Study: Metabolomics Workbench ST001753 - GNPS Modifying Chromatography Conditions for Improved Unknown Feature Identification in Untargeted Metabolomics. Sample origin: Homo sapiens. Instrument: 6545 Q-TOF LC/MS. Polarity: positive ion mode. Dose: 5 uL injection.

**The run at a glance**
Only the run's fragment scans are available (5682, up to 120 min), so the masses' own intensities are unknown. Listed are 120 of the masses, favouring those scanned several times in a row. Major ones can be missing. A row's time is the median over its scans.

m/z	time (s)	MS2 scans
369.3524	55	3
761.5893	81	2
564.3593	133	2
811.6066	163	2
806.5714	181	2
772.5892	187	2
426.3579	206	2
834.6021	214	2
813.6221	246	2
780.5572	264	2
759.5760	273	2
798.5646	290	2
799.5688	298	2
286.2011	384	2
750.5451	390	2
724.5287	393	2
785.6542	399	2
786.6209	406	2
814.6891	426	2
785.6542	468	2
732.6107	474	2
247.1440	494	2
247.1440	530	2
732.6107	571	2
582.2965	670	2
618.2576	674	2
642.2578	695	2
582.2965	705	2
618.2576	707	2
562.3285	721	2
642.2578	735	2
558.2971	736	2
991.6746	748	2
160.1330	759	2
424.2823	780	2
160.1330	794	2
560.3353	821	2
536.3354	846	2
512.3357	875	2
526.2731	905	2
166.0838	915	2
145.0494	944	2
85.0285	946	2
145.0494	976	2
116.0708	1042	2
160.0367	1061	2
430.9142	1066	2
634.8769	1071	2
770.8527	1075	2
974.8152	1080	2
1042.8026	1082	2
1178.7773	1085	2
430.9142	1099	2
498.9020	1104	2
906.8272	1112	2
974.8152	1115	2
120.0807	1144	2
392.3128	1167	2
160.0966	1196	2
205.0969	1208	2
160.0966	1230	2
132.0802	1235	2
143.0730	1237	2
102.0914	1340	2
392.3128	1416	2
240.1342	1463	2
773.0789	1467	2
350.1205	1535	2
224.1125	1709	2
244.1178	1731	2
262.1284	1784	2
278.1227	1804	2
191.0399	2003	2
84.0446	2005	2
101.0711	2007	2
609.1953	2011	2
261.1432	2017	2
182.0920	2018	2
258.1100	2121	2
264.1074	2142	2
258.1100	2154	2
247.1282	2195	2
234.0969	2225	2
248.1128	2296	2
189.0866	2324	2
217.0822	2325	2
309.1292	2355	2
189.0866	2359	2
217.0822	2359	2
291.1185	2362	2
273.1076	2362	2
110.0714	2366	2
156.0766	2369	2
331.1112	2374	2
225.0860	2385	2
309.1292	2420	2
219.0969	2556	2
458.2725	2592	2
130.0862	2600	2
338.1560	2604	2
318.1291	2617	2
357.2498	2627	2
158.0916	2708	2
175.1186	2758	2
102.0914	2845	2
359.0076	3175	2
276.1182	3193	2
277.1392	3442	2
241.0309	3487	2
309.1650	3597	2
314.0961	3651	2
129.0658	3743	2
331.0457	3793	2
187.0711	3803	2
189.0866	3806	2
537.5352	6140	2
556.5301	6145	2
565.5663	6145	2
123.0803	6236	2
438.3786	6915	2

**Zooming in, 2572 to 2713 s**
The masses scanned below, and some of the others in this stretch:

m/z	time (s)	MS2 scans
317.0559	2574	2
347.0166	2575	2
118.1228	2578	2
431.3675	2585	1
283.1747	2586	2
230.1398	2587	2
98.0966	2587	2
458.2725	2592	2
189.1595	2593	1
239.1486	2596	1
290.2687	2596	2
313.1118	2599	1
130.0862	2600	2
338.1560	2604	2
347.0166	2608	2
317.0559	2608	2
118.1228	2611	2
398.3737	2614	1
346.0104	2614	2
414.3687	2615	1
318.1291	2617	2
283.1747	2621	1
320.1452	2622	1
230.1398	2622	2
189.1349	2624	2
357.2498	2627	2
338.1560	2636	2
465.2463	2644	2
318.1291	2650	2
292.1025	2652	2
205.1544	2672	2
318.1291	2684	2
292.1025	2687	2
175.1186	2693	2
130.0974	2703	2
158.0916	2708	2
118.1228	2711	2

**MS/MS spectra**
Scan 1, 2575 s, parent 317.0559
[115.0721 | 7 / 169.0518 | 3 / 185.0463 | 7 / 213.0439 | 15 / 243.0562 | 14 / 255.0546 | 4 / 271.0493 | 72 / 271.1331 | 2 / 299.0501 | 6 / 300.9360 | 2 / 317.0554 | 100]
Losses from the precursor: CH2O2 to 271.0493, C2H2O3 to 243.0562. Tentative formulas, best first: C10H13N4O6S+, score 0.29.

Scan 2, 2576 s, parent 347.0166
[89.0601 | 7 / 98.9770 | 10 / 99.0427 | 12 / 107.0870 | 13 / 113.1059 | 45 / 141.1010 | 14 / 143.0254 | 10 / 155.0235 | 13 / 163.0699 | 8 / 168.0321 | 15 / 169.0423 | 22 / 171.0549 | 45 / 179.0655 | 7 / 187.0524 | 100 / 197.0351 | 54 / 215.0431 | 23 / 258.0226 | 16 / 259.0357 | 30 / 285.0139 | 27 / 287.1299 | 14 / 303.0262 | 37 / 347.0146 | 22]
Losses from the precursor: CO2 to 303.0262. Fragments with one fitting formula: 89.0601 C4H9O2+.

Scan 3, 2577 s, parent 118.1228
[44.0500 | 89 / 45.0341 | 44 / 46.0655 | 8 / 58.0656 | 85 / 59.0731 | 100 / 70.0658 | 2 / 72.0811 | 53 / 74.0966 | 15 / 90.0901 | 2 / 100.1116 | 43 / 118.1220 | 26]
Likely N,N-Diethylethanolamine, CCN(CC)CCO (C6H15NO, [M+H]+). Confidence 0.80.
Candidates for C6H15NO [M+H]+, with the chance of each:
- N,N-Diethylethanolamine, CCN(CC)CCO 0.80
- none of these 0.20
Peak formulas, by exact mass:
- 118.1220 C6H16NO+ precursor
- 100.1116 C6H14N+ (H2O lost)
- 74.0966 C4H12N+ (C2H4O lost)
- 72.0811 C4H10N+ (C2H6O lost)
- 58.0656 C3H8N+ (C3H8O lost)
- 46.0655 C2H8N+ (C4H8O lost)
- 45.0341 C2H5O+ (C4H11N lost)
- 44.0500 C2H6N+ (C4H10O lost)

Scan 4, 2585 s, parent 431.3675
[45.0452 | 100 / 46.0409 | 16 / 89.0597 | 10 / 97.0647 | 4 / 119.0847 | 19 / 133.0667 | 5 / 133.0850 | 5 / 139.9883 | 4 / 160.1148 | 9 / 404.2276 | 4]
Fragments with one fitting formula: 119.0847 C9H11+, 89.0597 C4H9O2+.

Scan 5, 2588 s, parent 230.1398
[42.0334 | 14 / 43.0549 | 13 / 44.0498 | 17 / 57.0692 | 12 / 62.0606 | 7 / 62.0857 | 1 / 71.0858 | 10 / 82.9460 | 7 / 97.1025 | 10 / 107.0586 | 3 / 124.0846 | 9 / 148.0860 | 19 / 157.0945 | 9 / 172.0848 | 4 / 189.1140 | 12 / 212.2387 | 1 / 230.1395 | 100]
Composition C12H16N5+; not identified further. A better scan would help confirm this. Confidence 0.92.
Peak formulas, by exact mass:
- 230.1395 C12H16N5+ precursor
- 189.1140 C10H13N4+ (C2H3N lost)
- 148.0860 C8H10N3+ (C4H6N2 lost)
- 71.0858 C5H11+
- 57.0692 C4H9+
- 44.0498 C2H6N+
- 43.0549 C3H7+
- 42.0334 C2H4N+

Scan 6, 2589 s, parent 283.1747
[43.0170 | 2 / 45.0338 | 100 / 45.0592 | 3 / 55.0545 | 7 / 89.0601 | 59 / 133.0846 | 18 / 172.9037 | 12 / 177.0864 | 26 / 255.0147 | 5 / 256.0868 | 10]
Tentatively Hexaethylene glycol, OCCOCCOCCOCCOCCOCCO (C12H26O7, [M+H]+). Confidence 0.68.
Candidates for C12H26O7 [M+H]+, with the chance of each:
- Hexaethylene glycol, OCCOCCOCCOCCOCCOCCO 0.68
- none of these 0.32
Peak formulas, by exact mass:
- 133.0846 C6H13O3+
- 89.0601 C4H9O2+
- 55.0545 C4H7+
- 45.0338 C2H5O+

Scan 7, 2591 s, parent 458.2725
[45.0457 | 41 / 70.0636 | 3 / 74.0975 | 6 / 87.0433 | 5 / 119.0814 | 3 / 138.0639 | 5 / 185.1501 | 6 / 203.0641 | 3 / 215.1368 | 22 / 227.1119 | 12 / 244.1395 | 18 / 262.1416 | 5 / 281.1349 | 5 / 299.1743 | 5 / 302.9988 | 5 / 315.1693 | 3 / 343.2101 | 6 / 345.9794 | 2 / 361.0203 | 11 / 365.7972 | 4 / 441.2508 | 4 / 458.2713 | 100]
Likely formula C19H35N7O6 ([M+H]+, ion C19H36N7O6+). A better scan would help confirm this. Confidence 0.90.
Candidates for C19H35N7O6 [M+H]+, with the chance of each:
- CC(C)C(NC(=O)C1CCCN1C(=O)C(CCCNC(=N)N)NC(=O)C(N)CO)C(=O)O (in silico) 0.15
- none of these 0.85
Peak formulas, by exact mass:
- 458.2713 C19H36N7O6+ precursor
- 281.1349 C11H17N6O3+
- 244.1395 C9H18N5O3+
- 185.1501 C7H17N6+
- 119.0814 C4H11N2O2+
- 87.0433 C4H7O2+

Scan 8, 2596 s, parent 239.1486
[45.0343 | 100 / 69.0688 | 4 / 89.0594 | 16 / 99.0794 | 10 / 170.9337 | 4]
Likely formula C10H22O6 ([M+H]+, ion C10H23O6+). Confidence 0.75.
Candidates for C10H22O6 [M+H]+, with the chance of each:
- pentaethylene glycol, OCCOCCOCCOCCOCCO 0.13
- none of these 0.87
Peak formulas, by exact mass:
- 99.0794 C6H11O+
- 89.0594 C4H9O2+
- 45.0343 C2H5O+

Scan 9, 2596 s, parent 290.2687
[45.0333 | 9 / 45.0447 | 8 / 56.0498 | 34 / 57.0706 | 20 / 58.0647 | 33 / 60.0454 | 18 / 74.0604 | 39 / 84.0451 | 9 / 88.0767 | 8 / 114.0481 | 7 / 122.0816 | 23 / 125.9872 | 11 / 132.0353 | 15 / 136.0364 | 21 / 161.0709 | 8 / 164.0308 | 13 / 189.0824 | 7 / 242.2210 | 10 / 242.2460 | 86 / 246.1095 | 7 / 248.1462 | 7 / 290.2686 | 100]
Likely formula C16H35NO3 ([M+H]+, ion C16H36NO3+). Confidence 0.82.
Candidates, with the chance of each:
- 16-hydroxypalmitic acid, O=C(O)CCCCCCCCCCCCCCCO as [M+NH4]+ 0.10
- 1-(octan-2-ylamino)-3-(2-propan-2-yloxyethoxy)propan-2-ol, CCCCCCC(C)NCC(O)COCCOC(C)C as [M+H]+ 0.03
- none of these 0.87
Peak formulas, by exact mass:
- 290.2686 C16H36NO3+ precursor
- 242.2460 C15H32NO+ (CH4O2 lost)
- 122.0816 C4H12NO3+
- 88.0767 C4H10NO+
- 84.0451 C4H6NO+
- 74.0604 C3H8NO+
- 60.0454 C2H6NO+
- 58.0647 C3H8N+
- 57.0706 C4H9+
- 56.0498 C3H6N+
- 45.0333 C2H5O+

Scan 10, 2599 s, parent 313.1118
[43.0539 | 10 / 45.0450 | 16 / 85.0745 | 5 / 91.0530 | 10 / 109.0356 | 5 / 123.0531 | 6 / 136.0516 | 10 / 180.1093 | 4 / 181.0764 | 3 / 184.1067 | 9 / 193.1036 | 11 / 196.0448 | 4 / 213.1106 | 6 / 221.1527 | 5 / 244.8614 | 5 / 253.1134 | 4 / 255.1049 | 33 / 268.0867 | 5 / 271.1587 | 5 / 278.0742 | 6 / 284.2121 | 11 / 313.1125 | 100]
Losses from the precursor: H2O + NH3 to 278.0742. Fragments with one fitting formula: 43.0539 C3H7+.

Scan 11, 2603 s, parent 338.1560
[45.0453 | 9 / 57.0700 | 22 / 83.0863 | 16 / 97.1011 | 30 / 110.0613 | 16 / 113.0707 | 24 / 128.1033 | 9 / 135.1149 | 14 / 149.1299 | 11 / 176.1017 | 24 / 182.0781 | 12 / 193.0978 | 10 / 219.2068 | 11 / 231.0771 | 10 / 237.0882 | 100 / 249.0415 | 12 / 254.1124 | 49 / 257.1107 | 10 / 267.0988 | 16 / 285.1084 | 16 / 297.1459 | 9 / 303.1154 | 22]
Likely formula C12H23N3O8 ([M+H]+, ion C12H24N3O8+). A better scan would help confirm this. Confidence 0.75.
Peak formulas, by exact mass:
- 285.1084 C12H17N2O6+ (2 H2O + NH3 lost)
- 267.0988 C12H15N2O5+
- 254.1124 C11H16N3O4+
- 237.0882 C11H13N2O4+
- 193.0978 C10H13N2O2+
- 176.1017 C6H14N3O3+
- 113.0707 C5H9N2O+
- 97.1011 C7H13+
- 83.0863 C6H11+
- 57.0700 C4H9+

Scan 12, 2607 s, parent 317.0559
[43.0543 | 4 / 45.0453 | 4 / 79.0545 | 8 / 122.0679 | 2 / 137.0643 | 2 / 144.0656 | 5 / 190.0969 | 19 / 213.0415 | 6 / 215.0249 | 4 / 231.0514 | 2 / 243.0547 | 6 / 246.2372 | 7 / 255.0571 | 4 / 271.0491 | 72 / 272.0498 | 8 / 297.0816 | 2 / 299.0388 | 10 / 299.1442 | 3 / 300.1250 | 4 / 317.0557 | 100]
Losses from the precursor: CH2O2 to 271.0491. Fragments with one fitting formula: 144.0656 C6H10NO3+, 79.0545 C6H7+, 43.0543 C3H7+.

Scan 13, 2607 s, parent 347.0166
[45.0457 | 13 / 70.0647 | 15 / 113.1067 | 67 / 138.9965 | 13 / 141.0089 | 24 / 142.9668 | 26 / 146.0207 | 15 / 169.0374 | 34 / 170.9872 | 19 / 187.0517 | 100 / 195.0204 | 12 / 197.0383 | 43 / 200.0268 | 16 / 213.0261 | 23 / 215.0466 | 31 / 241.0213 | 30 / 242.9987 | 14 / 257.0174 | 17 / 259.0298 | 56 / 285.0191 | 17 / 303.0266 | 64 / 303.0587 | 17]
Losses from the precursor: CO2 to 303.0266. Fragments with one fitting formula: 113.1067 C6H13N2+, 70.0647 C4H8N+. Commonly read as 70.0647 (proline immonium), though other structures fit.

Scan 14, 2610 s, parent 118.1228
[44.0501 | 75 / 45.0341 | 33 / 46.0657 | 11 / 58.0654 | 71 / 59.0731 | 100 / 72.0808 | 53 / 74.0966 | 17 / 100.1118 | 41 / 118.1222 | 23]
Likely N,N-Diethylethanolamine, CCN(CC)CCO (C6H15NO, [M+H]+). Confidence 0.80.
Candidates for C6H15NO [M+H]+, with the chance of each:
- N,N-Diethylethanolamine, CCN(CC)CCO 0.80
- none of these 0.20
Peak formulas, by exact mass:
- 118.1222 C6H16NO+ precursor
- 100.1118 C6H14N+ (H2O lost)
- 74.0966 C4H12N+ (C2H4O lost)
- 72.0808 C4H10N+ (C2H6O lost)
- 58.0654 C3H8N+ (C3H8O lost)
- 46.0657 C2H8N+ (C4H8O lost)
- 45.0341 C2H5O+ (C4H11N lost)
- 44.0501 C2H6N+ (C4H10O lost)

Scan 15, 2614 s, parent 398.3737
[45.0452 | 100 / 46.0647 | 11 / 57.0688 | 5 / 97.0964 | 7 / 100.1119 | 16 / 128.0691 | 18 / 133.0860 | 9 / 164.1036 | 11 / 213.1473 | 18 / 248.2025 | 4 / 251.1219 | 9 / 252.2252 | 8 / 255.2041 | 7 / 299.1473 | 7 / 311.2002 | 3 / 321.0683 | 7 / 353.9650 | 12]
Fragments with one fitting formula: 100.1119 C6H14N+, 57.0688 C4H9+, 46.0647 C2H8N+. Tentative formulas, best first: C23H48N3O2+, score 0.19.

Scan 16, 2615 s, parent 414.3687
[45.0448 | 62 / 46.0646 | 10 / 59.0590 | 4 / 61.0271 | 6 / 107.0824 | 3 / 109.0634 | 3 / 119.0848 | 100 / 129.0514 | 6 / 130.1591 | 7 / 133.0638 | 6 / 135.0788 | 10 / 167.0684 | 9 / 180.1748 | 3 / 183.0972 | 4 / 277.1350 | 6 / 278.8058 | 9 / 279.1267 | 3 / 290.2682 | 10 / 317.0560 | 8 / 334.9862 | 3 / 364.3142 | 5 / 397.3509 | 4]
Fragments with one fitting formula: 130.1591 C8H20N+, 119.0848 C9H11+, 46.0646 C2H8N+. Tentative formulas, best first: C23H48N3O3+, score 0.31.

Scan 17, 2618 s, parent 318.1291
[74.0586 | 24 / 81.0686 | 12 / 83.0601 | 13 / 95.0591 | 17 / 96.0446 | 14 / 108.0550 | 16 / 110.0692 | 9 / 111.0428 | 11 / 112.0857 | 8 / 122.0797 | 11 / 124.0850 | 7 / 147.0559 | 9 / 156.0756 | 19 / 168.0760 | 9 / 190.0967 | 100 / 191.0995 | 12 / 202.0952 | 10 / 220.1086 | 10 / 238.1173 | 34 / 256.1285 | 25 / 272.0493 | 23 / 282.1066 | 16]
Ion formula probably C12H20N3O7+. Confidence 0.62.
Candidates for C12H19N3O7 [M+H]+, with the chance of each:
- <small>D</small>-Fructose-<small>L</small>-histidine, O=C(O)C(Cc1cnc[nH]1)NCC(=O)C(O)C(O)C(O)CO 0.14
- N-(1-Deoxy-1-fructosyl)histidine, O=C(O)C(Cc1c[nH]cn1)NCC1(O)OC(CO)C(O)C1O 0.14
- O=C(O)C(Cc1cnc[nH]1)NCC1(O)OCC(O)C(O)C1O 0.03
- none of these 0.69
Peak formulas, by exact mass:
- 282.1066 C12H16N3O5+ (2 H2O lost)
- 256.1285 C11H18N3O4+ (CH2O3 lost)
- 238.1173 C11H16N3O3+ (CH4O4 lost)
- 220.1086 C11H14N3O2+
- 190.0967 C10H12N3O+
- 168.0760 C7H10N3O2+
- 156.0756 C6H10N3O2+
- 147.0559 C8H7N2O+
- 112.0857 C5H10N3+
- 108.0550 C5H6N3+
- 96.0446 C5H6NO+
- 83.0601 C4H7N2+

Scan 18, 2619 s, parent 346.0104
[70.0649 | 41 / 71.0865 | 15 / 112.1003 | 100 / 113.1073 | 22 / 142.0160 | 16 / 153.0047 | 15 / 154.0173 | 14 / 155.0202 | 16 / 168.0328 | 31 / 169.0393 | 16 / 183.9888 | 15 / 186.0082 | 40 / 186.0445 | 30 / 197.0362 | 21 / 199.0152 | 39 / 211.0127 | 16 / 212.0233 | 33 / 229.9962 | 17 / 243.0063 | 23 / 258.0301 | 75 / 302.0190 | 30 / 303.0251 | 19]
Losses from the precursor: CO2 to 302.0190. Fragments with one fitting formula: 113.1073 C6H13N2+, 71.0865 C5H11+, 70.0649 C4H8N+. Commonly read as 70.0649 (proline immonium), though other structures fit.

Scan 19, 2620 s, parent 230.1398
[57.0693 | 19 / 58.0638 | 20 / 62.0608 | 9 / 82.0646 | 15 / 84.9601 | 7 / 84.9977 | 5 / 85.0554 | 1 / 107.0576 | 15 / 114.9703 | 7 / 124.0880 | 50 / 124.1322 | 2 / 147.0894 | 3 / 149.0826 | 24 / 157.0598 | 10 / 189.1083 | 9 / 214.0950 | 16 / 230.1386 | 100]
Ion formula probably C12H16N5+. A better scan would help confirm this.

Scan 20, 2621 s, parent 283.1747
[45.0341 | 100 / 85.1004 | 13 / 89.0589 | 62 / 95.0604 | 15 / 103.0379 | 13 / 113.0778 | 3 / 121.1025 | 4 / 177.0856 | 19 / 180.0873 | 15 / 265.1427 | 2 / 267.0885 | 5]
Tentatively Hexaethylene glycol, OCCOCCOCCOCCOCCOCCO (C12H26O7, [M+H]+). Confidence 0.67.
Candidates for C12H26O7 [M+H]+, with the chance of each:
- Hexaethylene glycol, OCCOCCOCCOCCOCCOCCO 0.67
- none of these 0.33
Peak formulas, by exact mass:
- 103.0379 C4H7O3+
- 89.0589 C4H9O2+
- 85.1004 C6H13+
- 45.0341 C2H5O+

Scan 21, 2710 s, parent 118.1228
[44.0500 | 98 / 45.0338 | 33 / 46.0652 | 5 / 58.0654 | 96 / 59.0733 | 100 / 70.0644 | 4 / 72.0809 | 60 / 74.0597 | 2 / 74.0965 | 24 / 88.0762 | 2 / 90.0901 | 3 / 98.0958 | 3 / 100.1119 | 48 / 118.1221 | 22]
Likely N,N-Diethylethanolamine, CCN(CC)CCO (C6H15NO, [M+H]+). Confidence 0.80.
Candidates for C6H15NO [M+H]+, with the chance of each:
- N,N-Diethylethanolamine, CCN(CC)CCO 0.80
- none of these 0.20
Peak formulas, by exact mass:
- 118.1221 C6H16NO+ precursor
- 100.1119 C6H14N+ (H2O lost)
- 74.0965 C4H12N+ (C2H4O lost)
- 72.0809 C4H10N+ (C2H6O lost)
- 58.0654 C3H8N+ (C3H8O lost)
- 46.0652 C2H8N+ (C4H8O lost)
- 45.0338 C2H5O+ (C4H11N lost)
- 44.0500 C2H6N+ (C4H10O lost)

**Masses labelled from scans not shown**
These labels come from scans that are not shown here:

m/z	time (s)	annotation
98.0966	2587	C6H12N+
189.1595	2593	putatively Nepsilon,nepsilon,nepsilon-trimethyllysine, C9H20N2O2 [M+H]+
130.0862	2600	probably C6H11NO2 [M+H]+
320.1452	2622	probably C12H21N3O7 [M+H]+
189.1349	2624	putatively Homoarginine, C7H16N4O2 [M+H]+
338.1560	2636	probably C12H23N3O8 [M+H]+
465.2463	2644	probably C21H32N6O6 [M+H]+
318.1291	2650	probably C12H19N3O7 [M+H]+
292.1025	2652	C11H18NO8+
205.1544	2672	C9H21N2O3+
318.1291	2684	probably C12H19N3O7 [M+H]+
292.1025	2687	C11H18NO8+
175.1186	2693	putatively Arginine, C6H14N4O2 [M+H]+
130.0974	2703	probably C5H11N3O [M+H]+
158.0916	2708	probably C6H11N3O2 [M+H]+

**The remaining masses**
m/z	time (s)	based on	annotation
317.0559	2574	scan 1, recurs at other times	unknown (perhaps background, or a peak's tail)
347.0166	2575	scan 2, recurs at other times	unknown (perhaps background, or a peak's tail)
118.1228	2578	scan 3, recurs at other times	likely N,N-Diethylethanolamine, C6H15NO [M+H]+, usually a lab contaminant (perhaps background, or a peak's tail)
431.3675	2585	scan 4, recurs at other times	unknown (perhaps background, or a peak's tail)
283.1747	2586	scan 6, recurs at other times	tentatively Hexaethylene glycol, C12H26O7 [M+H]+, usually a lab contaminant (perhaps background, or a peak's tail)
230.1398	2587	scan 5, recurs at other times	probably C12H16N5+ (perhaps background, or a peak's tail)
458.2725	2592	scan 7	probably C19H35N7O6 [M+H]+
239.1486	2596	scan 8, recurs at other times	probably C10H22O6 [M+H]+ (perhaps background, or a peak's tail)
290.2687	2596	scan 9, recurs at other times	probably C16H35NO3 [M+H]+ (perhaps background, or a peak's tail)
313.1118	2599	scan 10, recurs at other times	unknown (perhaps background, or a peak's tail)
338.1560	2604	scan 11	probably C12H23N3O8 [M+H]+
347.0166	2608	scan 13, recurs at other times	unknown (perhaps background, or a peak's tail)
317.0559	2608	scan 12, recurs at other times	unknown (perhaps background, or a peak's tail)
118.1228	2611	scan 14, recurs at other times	likely N,N-Diethylethanolamine, C6H15NO [M+H]+, usually a lab contaminant (perhaps background, or a peak's tail)
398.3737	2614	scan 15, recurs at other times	unknown (perhaps background, or a peak's tail)
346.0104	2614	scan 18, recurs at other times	unknown (perhaps background, or a peak's tail)
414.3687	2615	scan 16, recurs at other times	unknown (perhaps background, or a peak's tail)
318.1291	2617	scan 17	tentatively C12H20N3O7+
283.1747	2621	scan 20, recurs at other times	tentatively Hexaethylene glycol, C12H26O7 [M+H]+, usually a lab contaminant (perhaps background, or a peak's tail)
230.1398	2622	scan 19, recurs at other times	tentatively C12H16N5+ (perhaps background, or a peak's tail)
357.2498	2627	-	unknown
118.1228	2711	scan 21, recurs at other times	likely N,N-Diethylethanolamine, C6H15NO [M+H]+, usually a lab contaminant (perhaps background, or a peak's tail)